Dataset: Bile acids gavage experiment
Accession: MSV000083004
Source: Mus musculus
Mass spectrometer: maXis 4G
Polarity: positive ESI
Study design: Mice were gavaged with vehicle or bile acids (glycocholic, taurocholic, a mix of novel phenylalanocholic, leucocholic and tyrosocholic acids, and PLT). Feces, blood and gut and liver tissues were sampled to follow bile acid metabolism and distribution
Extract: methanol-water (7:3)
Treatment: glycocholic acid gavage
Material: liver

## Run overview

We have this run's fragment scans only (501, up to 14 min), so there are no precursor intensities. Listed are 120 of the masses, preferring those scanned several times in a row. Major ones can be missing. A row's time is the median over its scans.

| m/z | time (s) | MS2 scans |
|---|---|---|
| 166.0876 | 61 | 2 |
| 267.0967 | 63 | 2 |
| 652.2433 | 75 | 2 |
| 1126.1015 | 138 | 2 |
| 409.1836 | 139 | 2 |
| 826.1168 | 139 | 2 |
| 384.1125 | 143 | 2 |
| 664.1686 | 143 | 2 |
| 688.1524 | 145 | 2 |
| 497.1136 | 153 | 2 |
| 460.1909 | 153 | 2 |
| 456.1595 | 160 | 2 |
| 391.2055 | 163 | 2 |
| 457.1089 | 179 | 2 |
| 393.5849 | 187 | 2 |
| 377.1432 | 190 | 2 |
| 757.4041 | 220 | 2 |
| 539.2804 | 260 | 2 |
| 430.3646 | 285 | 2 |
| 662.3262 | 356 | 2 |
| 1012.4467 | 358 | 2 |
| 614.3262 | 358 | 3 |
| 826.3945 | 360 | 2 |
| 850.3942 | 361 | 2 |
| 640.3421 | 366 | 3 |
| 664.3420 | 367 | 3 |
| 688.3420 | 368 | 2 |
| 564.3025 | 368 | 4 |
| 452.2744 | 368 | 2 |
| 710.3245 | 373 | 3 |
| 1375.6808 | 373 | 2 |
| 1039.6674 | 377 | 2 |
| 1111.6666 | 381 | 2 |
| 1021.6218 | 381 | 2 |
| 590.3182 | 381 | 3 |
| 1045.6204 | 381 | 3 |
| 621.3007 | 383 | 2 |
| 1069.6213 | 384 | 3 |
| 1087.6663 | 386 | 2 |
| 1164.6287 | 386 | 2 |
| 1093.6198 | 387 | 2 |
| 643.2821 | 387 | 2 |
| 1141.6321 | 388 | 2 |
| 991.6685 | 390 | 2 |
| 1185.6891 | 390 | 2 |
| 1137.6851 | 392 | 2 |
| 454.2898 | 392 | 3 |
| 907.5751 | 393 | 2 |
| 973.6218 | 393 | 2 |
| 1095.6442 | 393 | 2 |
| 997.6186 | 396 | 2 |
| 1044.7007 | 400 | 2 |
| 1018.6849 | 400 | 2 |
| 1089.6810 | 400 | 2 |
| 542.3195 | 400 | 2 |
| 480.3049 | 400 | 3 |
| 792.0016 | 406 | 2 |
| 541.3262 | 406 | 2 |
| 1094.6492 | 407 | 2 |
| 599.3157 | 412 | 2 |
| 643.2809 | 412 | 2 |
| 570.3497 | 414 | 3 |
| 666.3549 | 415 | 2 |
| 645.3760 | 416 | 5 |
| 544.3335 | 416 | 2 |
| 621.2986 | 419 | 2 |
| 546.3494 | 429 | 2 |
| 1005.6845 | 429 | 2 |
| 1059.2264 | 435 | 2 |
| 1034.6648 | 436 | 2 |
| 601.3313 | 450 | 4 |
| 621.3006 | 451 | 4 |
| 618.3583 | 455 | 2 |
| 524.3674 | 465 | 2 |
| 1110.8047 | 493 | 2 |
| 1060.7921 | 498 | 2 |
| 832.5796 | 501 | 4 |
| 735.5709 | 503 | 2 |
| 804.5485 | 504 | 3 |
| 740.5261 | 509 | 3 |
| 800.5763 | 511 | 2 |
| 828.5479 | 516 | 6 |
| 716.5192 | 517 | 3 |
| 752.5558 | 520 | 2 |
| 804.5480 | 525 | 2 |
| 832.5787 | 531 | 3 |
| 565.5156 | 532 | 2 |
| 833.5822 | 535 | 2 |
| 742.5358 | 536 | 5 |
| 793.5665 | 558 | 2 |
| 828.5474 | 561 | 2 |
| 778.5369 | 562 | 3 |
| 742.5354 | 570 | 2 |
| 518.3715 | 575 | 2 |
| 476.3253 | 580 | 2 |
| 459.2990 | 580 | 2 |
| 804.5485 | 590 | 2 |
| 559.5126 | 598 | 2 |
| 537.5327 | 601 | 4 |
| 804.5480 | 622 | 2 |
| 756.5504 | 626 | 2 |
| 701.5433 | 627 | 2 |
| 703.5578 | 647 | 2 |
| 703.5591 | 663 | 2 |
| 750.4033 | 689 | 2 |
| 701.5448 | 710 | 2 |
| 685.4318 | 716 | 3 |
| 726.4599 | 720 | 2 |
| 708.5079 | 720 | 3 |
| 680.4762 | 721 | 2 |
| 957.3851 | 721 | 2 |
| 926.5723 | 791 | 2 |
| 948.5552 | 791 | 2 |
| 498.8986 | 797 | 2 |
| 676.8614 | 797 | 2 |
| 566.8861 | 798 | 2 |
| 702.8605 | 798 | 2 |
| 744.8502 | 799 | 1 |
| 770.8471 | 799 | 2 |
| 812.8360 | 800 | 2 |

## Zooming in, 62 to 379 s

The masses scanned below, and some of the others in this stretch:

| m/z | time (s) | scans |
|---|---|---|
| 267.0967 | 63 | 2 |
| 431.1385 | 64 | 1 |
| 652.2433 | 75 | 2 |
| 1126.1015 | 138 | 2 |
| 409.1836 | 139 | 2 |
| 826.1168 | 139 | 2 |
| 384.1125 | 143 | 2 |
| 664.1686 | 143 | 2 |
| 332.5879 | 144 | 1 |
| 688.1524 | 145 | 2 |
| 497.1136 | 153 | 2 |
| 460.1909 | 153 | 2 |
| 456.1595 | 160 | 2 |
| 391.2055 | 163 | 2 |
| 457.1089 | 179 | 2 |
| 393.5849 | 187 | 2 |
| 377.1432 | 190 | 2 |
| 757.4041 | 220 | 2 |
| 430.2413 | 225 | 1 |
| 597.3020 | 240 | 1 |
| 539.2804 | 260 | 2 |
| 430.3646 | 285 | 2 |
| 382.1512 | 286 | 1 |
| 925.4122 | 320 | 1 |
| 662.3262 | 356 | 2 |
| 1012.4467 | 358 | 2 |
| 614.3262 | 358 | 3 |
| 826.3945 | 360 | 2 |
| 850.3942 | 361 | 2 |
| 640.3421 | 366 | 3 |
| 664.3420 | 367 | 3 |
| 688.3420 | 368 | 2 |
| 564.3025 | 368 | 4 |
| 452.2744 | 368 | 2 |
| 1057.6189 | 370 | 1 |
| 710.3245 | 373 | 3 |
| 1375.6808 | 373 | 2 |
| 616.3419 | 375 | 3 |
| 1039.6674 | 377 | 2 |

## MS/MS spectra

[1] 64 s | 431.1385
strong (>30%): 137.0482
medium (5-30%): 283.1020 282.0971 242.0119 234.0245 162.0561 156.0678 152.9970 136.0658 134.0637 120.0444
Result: Candidate ion formulas, none certain: C20H28KN2O4S+, score 0.86. The first would be C20H28N2O4S as [M+K]+. Assuming C20H28KN2O4S+: fragments: 282.0971 C17H16NOS+, 162.0561 C9H8NO2+, 152.9970 C2H5N2O4S+, 137.0482 C5H10KN2+, 134.0637 C5H12NOS+, 120.0444 C7H6NO+. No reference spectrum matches.

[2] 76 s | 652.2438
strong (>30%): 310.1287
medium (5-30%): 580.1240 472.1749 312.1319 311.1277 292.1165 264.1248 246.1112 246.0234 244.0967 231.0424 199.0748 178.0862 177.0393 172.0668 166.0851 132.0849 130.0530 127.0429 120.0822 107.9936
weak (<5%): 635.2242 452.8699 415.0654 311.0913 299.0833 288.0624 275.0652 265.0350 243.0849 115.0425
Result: Ion C27H42NO17+, likely [M+H]+ of C27H41NO17; structure open.
Fragment ions: m/z 107.9936 CH2NO5+; m/z 120.0822 C8H10N+; m/z 127.0429 C9H5N+•; m/z 177.0393 C6H9O6+; m/z 178.0862 C10H12NO2+; m/z 199.0748 C13H11O2+; m/z 243.0849 C11H15O6+; m/z 244.0967 C14H14NO3+; m/z 246.0234 C8H8NO8+; m/z 246.1112 C14H16NO3+; m/z 264.1248 C14H18NO4+; m/z 265.0350 C12H9O7+; m/z 292.1165 C15H18NO5+; m/z 310.1287 C15H20NO6+; m/z 311.0913 C18H15O5+; m/z 311.1277 C19H19O4+; m/z 472.1749 C25H28O9+•; m/z 635.2242 C27H39O17+ (loss of NH3)

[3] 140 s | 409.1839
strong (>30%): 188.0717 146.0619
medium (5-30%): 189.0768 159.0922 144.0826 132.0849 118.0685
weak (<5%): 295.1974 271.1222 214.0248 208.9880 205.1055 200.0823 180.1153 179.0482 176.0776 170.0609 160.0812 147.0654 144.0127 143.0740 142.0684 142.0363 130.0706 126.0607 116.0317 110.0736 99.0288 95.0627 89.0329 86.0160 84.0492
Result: Ion formula C22H25N4O4+; adduct and structure open. Likely class: Indoles and derivatives.
Fragment ions: m/z 159.0922 C10H11N2+; m/z 188.0717 C11H10NO2+

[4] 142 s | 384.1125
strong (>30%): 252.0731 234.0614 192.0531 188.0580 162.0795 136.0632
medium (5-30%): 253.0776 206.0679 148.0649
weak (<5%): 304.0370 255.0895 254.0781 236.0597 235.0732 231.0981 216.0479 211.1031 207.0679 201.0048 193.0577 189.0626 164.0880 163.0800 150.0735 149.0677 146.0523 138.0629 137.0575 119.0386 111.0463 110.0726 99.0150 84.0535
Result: Level 2: S-N6-succinyladenosine | C14H17N5O8 | [M+H]+ | O=C(O)CC(Nc1ncnc2c1ncn2C1OC(CO)C(O)C1O)C(=O)O. (Nucleosides, nucleotides, and analogues > Purine nucleosides).
Fragment ions: m/z 162.0795 C9H10N2O+•; m/z 188.0580 C8H6N5O+; m/z 206.0679 C8H8N5O2+; m/z 252.0731 C9H10N5O4+

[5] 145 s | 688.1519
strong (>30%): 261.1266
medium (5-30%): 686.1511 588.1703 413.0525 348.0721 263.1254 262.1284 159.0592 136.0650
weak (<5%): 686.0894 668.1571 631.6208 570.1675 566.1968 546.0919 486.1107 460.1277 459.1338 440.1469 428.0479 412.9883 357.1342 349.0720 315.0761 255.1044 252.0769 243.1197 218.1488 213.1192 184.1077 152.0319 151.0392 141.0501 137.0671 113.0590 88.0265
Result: Best structure, with high confidence: 3'-Dephosphocoenzyme A, CC(C)(COP(=O)(O)OP(=O)(O)OCC1OC(n2cnc3c(N)ncnc32)C(O)C1O)C(O)C(=O)NCCC(=O)NCCS (C21H35N7O13P2S, [M+H]+). Likely class: Purine nucleotides.
Possible structures for C21H35N7O13P2S [M+H]+ (probability): 3'-Dephosphocoenzyme A, CC(C)(COP(=O)(O)OP(=O)(O)OCC1OC(n2cnc3c(N)ncnc32)C(O)C1O)C(O)C(=O)NCCC(=O)NCCS (0.97); none of these (0.03)
Fragment ions: m/z 159.0592 C6H11N2OS+

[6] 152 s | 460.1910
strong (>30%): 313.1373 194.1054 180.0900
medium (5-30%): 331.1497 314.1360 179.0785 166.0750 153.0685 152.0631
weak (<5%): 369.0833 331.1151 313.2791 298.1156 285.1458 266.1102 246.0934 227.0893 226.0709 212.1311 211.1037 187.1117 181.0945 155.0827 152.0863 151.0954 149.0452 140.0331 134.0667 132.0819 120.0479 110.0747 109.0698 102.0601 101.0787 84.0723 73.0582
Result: Best structure, with high confidence: 5-methyltetrahydrofolic acid, CN1c2c(nc(N)[nH]c2=O)NCC1CNc1ccc(C(=O)NC(CCC(=O)O)C(=O)O)cc1 (C20H25N7O6, [M+H]+). Likely class: Pteridines and derivatives.
Possible structures for C20H25N7O6 [M+H]+ (probability): 5-methyltetrahydrofolic acid, CN1c2c(nc(N)[nH]c2=O)NCC1CNc1ccc(C(=O)NC(CCC(=O)O)C(=O)O)cc1 (0.92); none of these (0.08)
Fragment ions: m/z 179.0785 C4H11N4O4+; m/z 180.0900 C9H12N2O2+•; m/z 313.1373 C12H19N5O5+•; m/z 314.1360 C14H16N7O2+

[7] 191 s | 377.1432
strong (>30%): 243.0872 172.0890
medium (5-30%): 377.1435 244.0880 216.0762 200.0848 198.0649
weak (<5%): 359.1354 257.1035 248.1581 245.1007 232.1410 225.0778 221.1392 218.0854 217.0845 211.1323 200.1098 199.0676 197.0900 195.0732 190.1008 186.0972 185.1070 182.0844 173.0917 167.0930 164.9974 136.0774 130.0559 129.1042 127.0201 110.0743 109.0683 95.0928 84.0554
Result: Formula C17H20N4O6, ion [M+H]+. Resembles Riboflavin (Cc1cc2nc3c(=O)[nH]c(=O)nc-3n(CC(O)C(O)C(O)CO)c2cc1C) but not peak for peak; possibly an isomer. Class: Organoheterocyclic compounds > Pteridines and derivatives.
Fragment ions: m/z 172.0890 C12H12O+•; m/z 198.0649 C11H8N3O+; m/z 216.0762 C11H10N3O2+; m/z 377.1435 precursor

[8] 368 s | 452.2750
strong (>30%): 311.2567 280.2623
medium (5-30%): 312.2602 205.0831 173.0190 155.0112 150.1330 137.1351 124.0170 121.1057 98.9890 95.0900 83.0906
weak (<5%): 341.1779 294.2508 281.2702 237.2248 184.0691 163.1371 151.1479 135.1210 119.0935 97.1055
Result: Level 3: LPE 16:1 | C21H42NO7P | [M+H]+.
Fragment ions: m/z 124.0170 C2H7NO3P+; m/z 155.0112 C3H8O5P+; m/z 280.2623 C18H34NO+; m/z 311.2567 C19H35O3+

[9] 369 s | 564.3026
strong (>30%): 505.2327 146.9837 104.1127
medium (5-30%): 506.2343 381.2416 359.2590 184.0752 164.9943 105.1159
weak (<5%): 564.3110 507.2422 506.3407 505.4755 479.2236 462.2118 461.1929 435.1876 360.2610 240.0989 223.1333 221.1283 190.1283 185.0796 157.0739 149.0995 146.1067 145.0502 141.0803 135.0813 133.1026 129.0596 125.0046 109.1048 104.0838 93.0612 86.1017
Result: Tentatively the lipid LPC 20:5 (C28H48NO7P, [M+Na]+). This scan alone may not settle the call.
Fragment ions: m/z 146.9837 C4H4O4P+; m/z 505.2327 C25H39NaO7P+ (loss of C3H9N); m/z 564.3110 precursor

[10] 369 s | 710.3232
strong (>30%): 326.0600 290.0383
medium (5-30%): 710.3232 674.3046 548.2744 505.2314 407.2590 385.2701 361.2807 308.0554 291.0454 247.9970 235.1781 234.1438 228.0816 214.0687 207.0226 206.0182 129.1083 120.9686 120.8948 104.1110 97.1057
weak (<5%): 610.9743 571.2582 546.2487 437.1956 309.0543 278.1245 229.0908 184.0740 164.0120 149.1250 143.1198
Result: Tentative composition C33H54NNaO12P+. This ion alone may not settle the call.
Fragment ions: m/z 120.9686 C2H2O4P+; m/z 206.0182 C4H10NNaO5P+; m/z 214.0687 C7H13NNaO5+; m/z 228.0816 C17H10N+; m/z 229.0908 C7H17O8+; m/z 278.1245 C11H20NO7+; m/z 548.2744 C27H44NNaO7P+; m/z 710.3232 precursor

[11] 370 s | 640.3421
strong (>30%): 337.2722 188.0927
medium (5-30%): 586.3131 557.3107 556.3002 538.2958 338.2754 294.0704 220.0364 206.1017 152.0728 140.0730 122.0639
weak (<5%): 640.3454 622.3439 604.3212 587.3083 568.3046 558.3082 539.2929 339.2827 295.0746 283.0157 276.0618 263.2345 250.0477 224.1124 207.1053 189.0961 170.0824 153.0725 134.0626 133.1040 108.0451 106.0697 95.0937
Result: Ion C29H55NO12P+, likely [M+H]+ of C29H54NO12P; structure open. Likely class: Glycerophospholipids.
Possible structures for C29H54NO12P [M+H]+ (probability): CCCCCC=CCC=CCCCCCCCC(=O)OCC(O)COP(=O)(O)OCCNCC1(O)OCC(O)C(O)C1O (0.44); CCCCCC=CCC=CCCCCCCCC(=O)OC(CO)COP(=O)(O)OCCNCC1(O)OCC(O)C(O)C1O (0.27); Hexosyl LPE 18:2, CCCCCC=CCC=CCCCCCCCC(=O)OC(CO)COP(=O)(O)OCCNC1OC(CO)C(O)C(O)C1O (0.06); none of these (0.23)
Fragment ions: m/z 170.0824 C8H12NO3+; m/z 188.0927 C8H14NO4+; m/z 206.1017 C8H16NO5+; m/z 220.0364 C7H11NO5P+; m/z 337.2722 C21H37O3+; m/z 557.3107 C25H50O11P+ (loss of C4H5NO); m/z 586.3131 C29H49NO9P+ (loss of 3 H2O); m/z 604.3212 C29H51NO10P+ (loss of 2 H2O); m/z 640.3454 precursor

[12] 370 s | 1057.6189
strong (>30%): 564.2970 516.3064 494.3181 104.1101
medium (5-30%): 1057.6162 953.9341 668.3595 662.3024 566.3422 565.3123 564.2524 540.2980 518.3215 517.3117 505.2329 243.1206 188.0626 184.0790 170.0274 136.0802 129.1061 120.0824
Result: Likely the lipid LPC 18:3 (C26H48NO7P, [2M+Na]+). This ion alone may not settle the call.

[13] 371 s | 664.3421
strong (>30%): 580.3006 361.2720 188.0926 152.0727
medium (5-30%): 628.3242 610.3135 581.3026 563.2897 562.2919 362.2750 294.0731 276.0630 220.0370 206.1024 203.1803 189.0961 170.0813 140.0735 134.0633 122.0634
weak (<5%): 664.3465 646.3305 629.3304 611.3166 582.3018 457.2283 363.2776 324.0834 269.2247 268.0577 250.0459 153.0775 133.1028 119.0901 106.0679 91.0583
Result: Ion C31H55NO12P+, likely [M+H]+ of C31H54NO12P; structure open.
Possible structures for C31H54NO12P [M+H]+ (probability): CCCCCC=CCC=CCC=CCC=CCCCC(=O)OC(CO)COP(=O)(O)OCCNCC1(O)OCC(O)C(O)C1O (in silico) (0.13); CCCCCC=CCC=CCC=CCC=CCCCC(=O)OCC(O)COP(=O)(O)OCCNCC1(O)OCC(O)C(O)C1O (in silico) (0.06); none of these (0.81)
Fragment ions: m/z 170.0813 C8H12NO3+; m/z 188.0926 C8H14NO4+; m/z 203.1803 C15H23+; m/z 206.1024 C8H16NO5+; m/z 220.0370 C7H11NO5P+; m/z 276.0630 C10H15NO6P+; m/z 294.0731 C10H17NO7P+; m/z 361.2720 C23H37O3+; m/z 562.2919 C30H45NO7P+; m/z 610.3135 C31H49NO9P+ (loss of 3 H2O); m/z 628.3242 C31H51NO10P+ (loss of 2 H2O); m/z 664.3465 precursor

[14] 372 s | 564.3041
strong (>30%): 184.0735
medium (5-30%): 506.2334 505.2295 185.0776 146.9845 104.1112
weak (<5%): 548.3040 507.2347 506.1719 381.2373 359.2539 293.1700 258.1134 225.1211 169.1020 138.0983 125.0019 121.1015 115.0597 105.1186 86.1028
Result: Ion formula C28H48NNaO7P+; adduct and structure open. Likely class: Glycerophospholipids.
Fragment ions: m/z 146.9845 C4H4O4P+; m/z 505.2295 C25H39NaO7P+ (loss of C3H9N)

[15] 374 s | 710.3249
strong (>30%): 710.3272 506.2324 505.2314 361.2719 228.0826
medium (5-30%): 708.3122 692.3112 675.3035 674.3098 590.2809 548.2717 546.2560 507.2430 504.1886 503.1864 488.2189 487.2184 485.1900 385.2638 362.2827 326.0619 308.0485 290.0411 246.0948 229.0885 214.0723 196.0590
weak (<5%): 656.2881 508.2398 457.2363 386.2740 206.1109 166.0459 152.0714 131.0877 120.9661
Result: Tentative composition C33H54NNaO12P+.
Possible structures for C33H54NO12P [M+Na]+ (probability): CCC=CCC=CCC=CCC=CCC=CCC=CCCC(=O)OCC(O)COP(=O)(O)OCCNCC1(O)OCC(O)C(O)C1O (0.47); CCC=CCC=CCC=CCC=CCC=CCC=CCCC(=O)OC(CO)COP(=O)(O)OCCNCC1(O)OCC(O)C(O)C1O (0.05); none of these (0.48)
Fragment ions: m/z 196.0590 C7H11NNaO4+; m/z 214.0723 C9H12NO5+; m/z 228.0826 C17H10N+; m/z 246.0948 C8H17NNaO6+; m/z 485.1900 C21H35NaO9P+; m/z 710.3272 precursor

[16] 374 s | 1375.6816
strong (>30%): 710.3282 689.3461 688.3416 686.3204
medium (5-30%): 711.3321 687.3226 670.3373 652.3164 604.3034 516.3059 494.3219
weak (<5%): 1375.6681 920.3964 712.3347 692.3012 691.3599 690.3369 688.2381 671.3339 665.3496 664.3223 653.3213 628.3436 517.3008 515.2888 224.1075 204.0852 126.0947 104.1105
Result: Tentative composition C66H109N2O24P2+. This ion alone may not settle the call. Some main peaks are unassigned, so the spectrum may be mixed.

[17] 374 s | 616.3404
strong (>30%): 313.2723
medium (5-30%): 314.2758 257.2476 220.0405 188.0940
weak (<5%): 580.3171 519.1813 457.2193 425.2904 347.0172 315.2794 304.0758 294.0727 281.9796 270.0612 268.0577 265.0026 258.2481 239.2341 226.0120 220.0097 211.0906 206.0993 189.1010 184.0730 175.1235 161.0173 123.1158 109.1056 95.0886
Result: Ion formula C27H55NO12P+; adduct and structure open. Likely class: Glycerophospholipids.
Fragment ions: m/z 257.2476 C16H33O2+; m/z 268.0577 C8H15NO7P+; m/z 313.2723 C19H37O3+

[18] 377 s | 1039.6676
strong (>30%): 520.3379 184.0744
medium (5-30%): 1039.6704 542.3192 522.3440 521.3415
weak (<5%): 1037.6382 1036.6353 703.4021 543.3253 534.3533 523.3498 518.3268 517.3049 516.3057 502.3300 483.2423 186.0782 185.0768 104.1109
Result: Tentative composition C52H101N2O14P2+. Some main peaks are unassigned, so the spectrum may be mixed.

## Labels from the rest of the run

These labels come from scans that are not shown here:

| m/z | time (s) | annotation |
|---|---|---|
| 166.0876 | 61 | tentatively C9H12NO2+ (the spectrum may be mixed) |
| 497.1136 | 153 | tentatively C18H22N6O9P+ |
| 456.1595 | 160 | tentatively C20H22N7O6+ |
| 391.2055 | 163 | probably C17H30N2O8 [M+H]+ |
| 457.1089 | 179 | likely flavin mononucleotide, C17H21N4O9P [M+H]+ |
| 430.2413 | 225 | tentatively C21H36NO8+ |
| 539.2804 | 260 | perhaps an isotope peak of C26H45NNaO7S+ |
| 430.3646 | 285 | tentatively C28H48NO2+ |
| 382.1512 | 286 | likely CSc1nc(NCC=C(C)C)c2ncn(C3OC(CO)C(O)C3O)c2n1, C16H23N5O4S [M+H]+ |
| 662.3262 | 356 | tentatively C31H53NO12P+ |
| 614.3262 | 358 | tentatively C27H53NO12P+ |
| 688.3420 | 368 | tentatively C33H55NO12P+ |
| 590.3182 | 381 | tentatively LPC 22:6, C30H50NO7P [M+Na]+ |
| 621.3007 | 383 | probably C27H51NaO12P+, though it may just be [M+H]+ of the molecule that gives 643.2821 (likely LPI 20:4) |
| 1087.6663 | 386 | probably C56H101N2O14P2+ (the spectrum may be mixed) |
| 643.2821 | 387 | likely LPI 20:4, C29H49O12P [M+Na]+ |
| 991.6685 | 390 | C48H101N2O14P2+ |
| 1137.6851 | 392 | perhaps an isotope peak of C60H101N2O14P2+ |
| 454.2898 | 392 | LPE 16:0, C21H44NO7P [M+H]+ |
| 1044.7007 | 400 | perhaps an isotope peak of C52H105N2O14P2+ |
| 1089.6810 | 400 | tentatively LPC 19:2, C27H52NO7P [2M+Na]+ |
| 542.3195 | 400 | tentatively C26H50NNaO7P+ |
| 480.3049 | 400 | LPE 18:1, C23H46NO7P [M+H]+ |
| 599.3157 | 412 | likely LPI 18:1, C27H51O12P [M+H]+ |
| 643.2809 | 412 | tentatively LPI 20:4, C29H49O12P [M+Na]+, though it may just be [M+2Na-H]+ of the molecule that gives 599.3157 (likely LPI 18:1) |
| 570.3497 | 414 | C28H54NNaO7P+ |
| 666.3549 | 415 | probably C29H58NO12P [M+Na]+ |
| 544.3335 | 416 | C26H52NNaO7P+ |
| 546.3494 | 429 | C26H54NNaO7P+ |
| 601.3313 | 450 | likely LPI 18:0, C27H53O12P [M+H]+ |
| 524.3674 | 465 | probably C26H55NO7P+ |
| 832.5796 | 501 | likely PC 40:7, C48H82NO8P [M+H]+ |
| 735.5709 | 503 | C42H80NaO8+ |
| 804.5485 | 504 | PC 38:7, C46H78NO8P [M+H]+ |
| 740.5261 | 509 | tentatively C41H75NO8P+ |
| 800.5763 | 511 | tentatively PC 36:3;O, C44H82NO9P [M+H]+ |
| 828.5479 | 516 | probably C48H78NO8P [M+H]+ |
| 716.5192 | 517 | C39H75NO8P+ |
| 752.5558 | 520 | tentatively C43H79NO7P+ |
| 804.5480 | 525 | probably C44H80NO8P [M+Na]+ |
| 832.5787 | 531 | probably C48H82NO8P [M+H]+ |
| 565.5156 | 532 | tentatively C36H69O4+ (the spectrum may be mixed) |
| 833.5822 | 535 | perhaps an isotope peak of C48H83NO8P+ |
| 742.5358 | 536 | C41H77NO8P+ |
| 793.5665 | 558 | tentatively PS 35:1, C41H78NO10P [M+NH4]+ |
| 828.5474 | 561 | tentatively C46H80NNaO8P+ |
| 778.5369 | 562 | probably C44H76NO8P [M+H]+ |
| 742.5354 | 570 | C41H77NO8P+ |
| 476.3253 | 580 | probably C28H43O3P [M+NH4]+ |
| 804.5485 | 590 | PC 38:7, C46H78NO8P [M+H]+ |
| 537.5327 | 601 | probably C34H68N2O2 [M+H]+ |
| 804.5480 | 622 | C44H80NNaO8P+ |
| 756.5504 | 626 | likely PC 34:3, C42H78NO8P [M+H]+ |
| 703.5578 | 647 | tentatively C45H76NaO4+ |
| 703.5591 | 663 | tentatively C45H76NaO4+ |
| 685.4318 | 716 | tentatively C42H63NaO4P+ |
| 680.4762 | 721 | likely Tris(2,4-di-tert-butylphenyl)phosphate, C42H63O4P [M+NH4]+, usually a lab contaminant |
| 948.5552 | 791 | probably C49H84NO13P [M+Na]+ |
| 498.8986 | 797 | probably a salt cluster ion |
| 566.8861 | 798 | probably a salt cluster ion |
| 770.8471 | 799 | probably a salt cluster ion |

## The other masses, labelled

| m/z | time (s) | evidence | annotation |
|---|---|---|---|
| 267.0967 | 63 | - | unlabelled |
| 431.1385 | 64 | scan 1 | unlabelled |
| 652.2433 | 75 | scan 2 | probably C27H41NO17 [M+H]+ |
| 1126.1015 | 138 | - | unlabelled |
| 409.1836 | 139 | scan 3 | C22H25N4O4+ |
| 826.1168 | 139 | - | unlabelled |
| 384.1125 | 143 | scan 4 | putatively S-N6-succinyladenosine, C14H17N5O8 [M+H]+ |
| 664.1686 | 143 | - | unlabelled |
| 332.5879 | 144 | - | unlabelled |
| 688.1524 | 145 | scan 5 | 3'-Dephosphocoenzyme A, C21H35N7O13P2S [M+H]+ |
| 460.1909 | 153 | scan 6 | 5-methyltetrahydrofolic acid, C20H25N7O6 [M+H]+ |
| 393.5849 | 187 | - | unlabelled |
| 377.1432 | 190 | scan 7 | tentatively Riboflavin or an isomer, C17H20N4O6 [M+H]+ |
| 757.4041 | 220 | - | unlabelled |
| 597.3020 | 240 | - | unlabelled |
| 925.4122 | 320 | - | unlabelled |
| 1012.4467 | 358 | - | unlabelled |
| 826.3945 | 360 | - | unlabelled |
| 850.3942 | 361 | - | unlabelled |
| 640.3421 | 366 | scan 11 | probably C29H54NO12P [M+H]+ |
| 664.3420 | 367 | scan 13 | probably C31H54NO12P [M+H]+ |
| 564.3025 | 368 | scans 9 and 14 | tentatively LPC 20:5, C28H48NO7P [M+Na]+ |
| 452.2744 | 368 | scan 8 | LPE 16:1, C21H42NO7P [M+H]+ |
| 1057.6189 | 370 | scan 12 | likely LPC 18:3, C26H48NO7P [2M+Na]+ |
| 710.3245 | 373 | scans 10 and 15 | tentatively C33H54NNaO12P+ |
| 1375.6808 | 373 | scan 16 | tentatively C66H109N2O24P2+ (the spectrum may be mixed) |
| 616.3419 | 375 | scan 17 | C27H55NO12P+ |
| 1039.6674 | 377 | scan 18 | tentatively C52H101N2O14P2+ (the spectrum may be mixed) |
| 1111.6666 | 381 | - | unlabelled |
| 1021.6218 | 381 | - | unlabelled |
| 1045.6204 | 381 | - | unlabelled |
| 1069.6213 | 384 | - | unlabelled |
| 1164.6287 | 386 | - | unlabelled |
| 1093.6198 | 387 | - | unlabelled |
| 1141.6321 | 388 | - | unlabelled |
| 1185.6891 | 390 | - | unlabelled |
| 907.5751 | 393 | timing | probably [2M+H]+ of the molecule that gives 454.2898 (LPE 16:0) |
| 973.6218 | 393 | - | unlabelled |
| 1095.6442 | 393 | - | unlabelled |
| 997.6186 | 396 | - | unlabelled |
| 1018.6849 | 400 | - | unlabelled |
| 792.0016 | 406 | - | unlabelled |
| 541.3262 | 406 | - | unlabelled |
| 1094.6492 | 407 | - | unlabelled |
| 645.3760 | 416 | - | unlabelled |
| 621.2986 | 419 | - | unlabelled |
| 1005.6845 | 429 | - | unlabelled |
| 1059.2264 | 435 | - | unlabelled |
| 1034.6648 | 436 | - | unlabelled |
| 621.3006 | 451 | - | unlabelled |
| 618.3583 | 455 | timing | probably [M+NH4]+ of the molecule that gives 601.3313 (likely LPI 18:0) |
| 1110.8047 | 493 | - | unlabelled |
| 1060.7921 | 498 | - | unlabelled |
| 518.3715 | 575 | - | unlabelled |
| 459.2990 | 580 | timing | probably [M+H]+ of the molecule that gives 476.3253 (C28H43O3P) |
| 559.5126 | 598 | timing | probably [M+Na]+ of the molecule that gives 537.5327 (C34H68N2O2) |
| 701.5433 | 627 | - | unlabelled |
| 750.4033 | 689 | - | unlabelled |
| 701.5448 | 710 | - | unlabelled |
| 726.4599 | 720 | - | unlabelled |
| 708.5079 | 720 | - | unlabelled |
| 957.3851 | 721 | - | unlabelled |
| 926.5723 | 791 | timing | probably [M+H]+ of the molecule that gives 948.5552 (C49H84NO13P) |
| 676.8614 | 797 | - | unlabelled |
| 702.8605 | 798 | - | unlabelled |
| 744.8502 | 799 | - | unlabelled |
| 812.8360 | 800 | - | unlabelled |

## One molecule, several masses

- At 392 s, 2 masses probably come from one molecule, LPE 16:0 (C21H44NO7P): 454.2898 [M+H]+ and 907.5751 [2M+H]+.
- At 450 s, 2 masses probably come from one molecule, likely LPI 18:0 (C27H53O12P): 601.3313 [M+H]+ and 618.3583 [M+NH4]+.
- At 580 s, 2 masses probably come from one molecule, C28H43O3P: 476.3253 [M+NH4]+ and 459.2990 [M+H]+.
- At 601 s, 2 masses probably come from one molecule, C34H68N2O2: 537.5327 [M+H]+ and 559.5126 [M+Na]+.
- At 791 s, 2 masses probably come from one molecule, C49H84NO13P: 948.5552 [M+Na]+ and 926.5723 [M+H]+.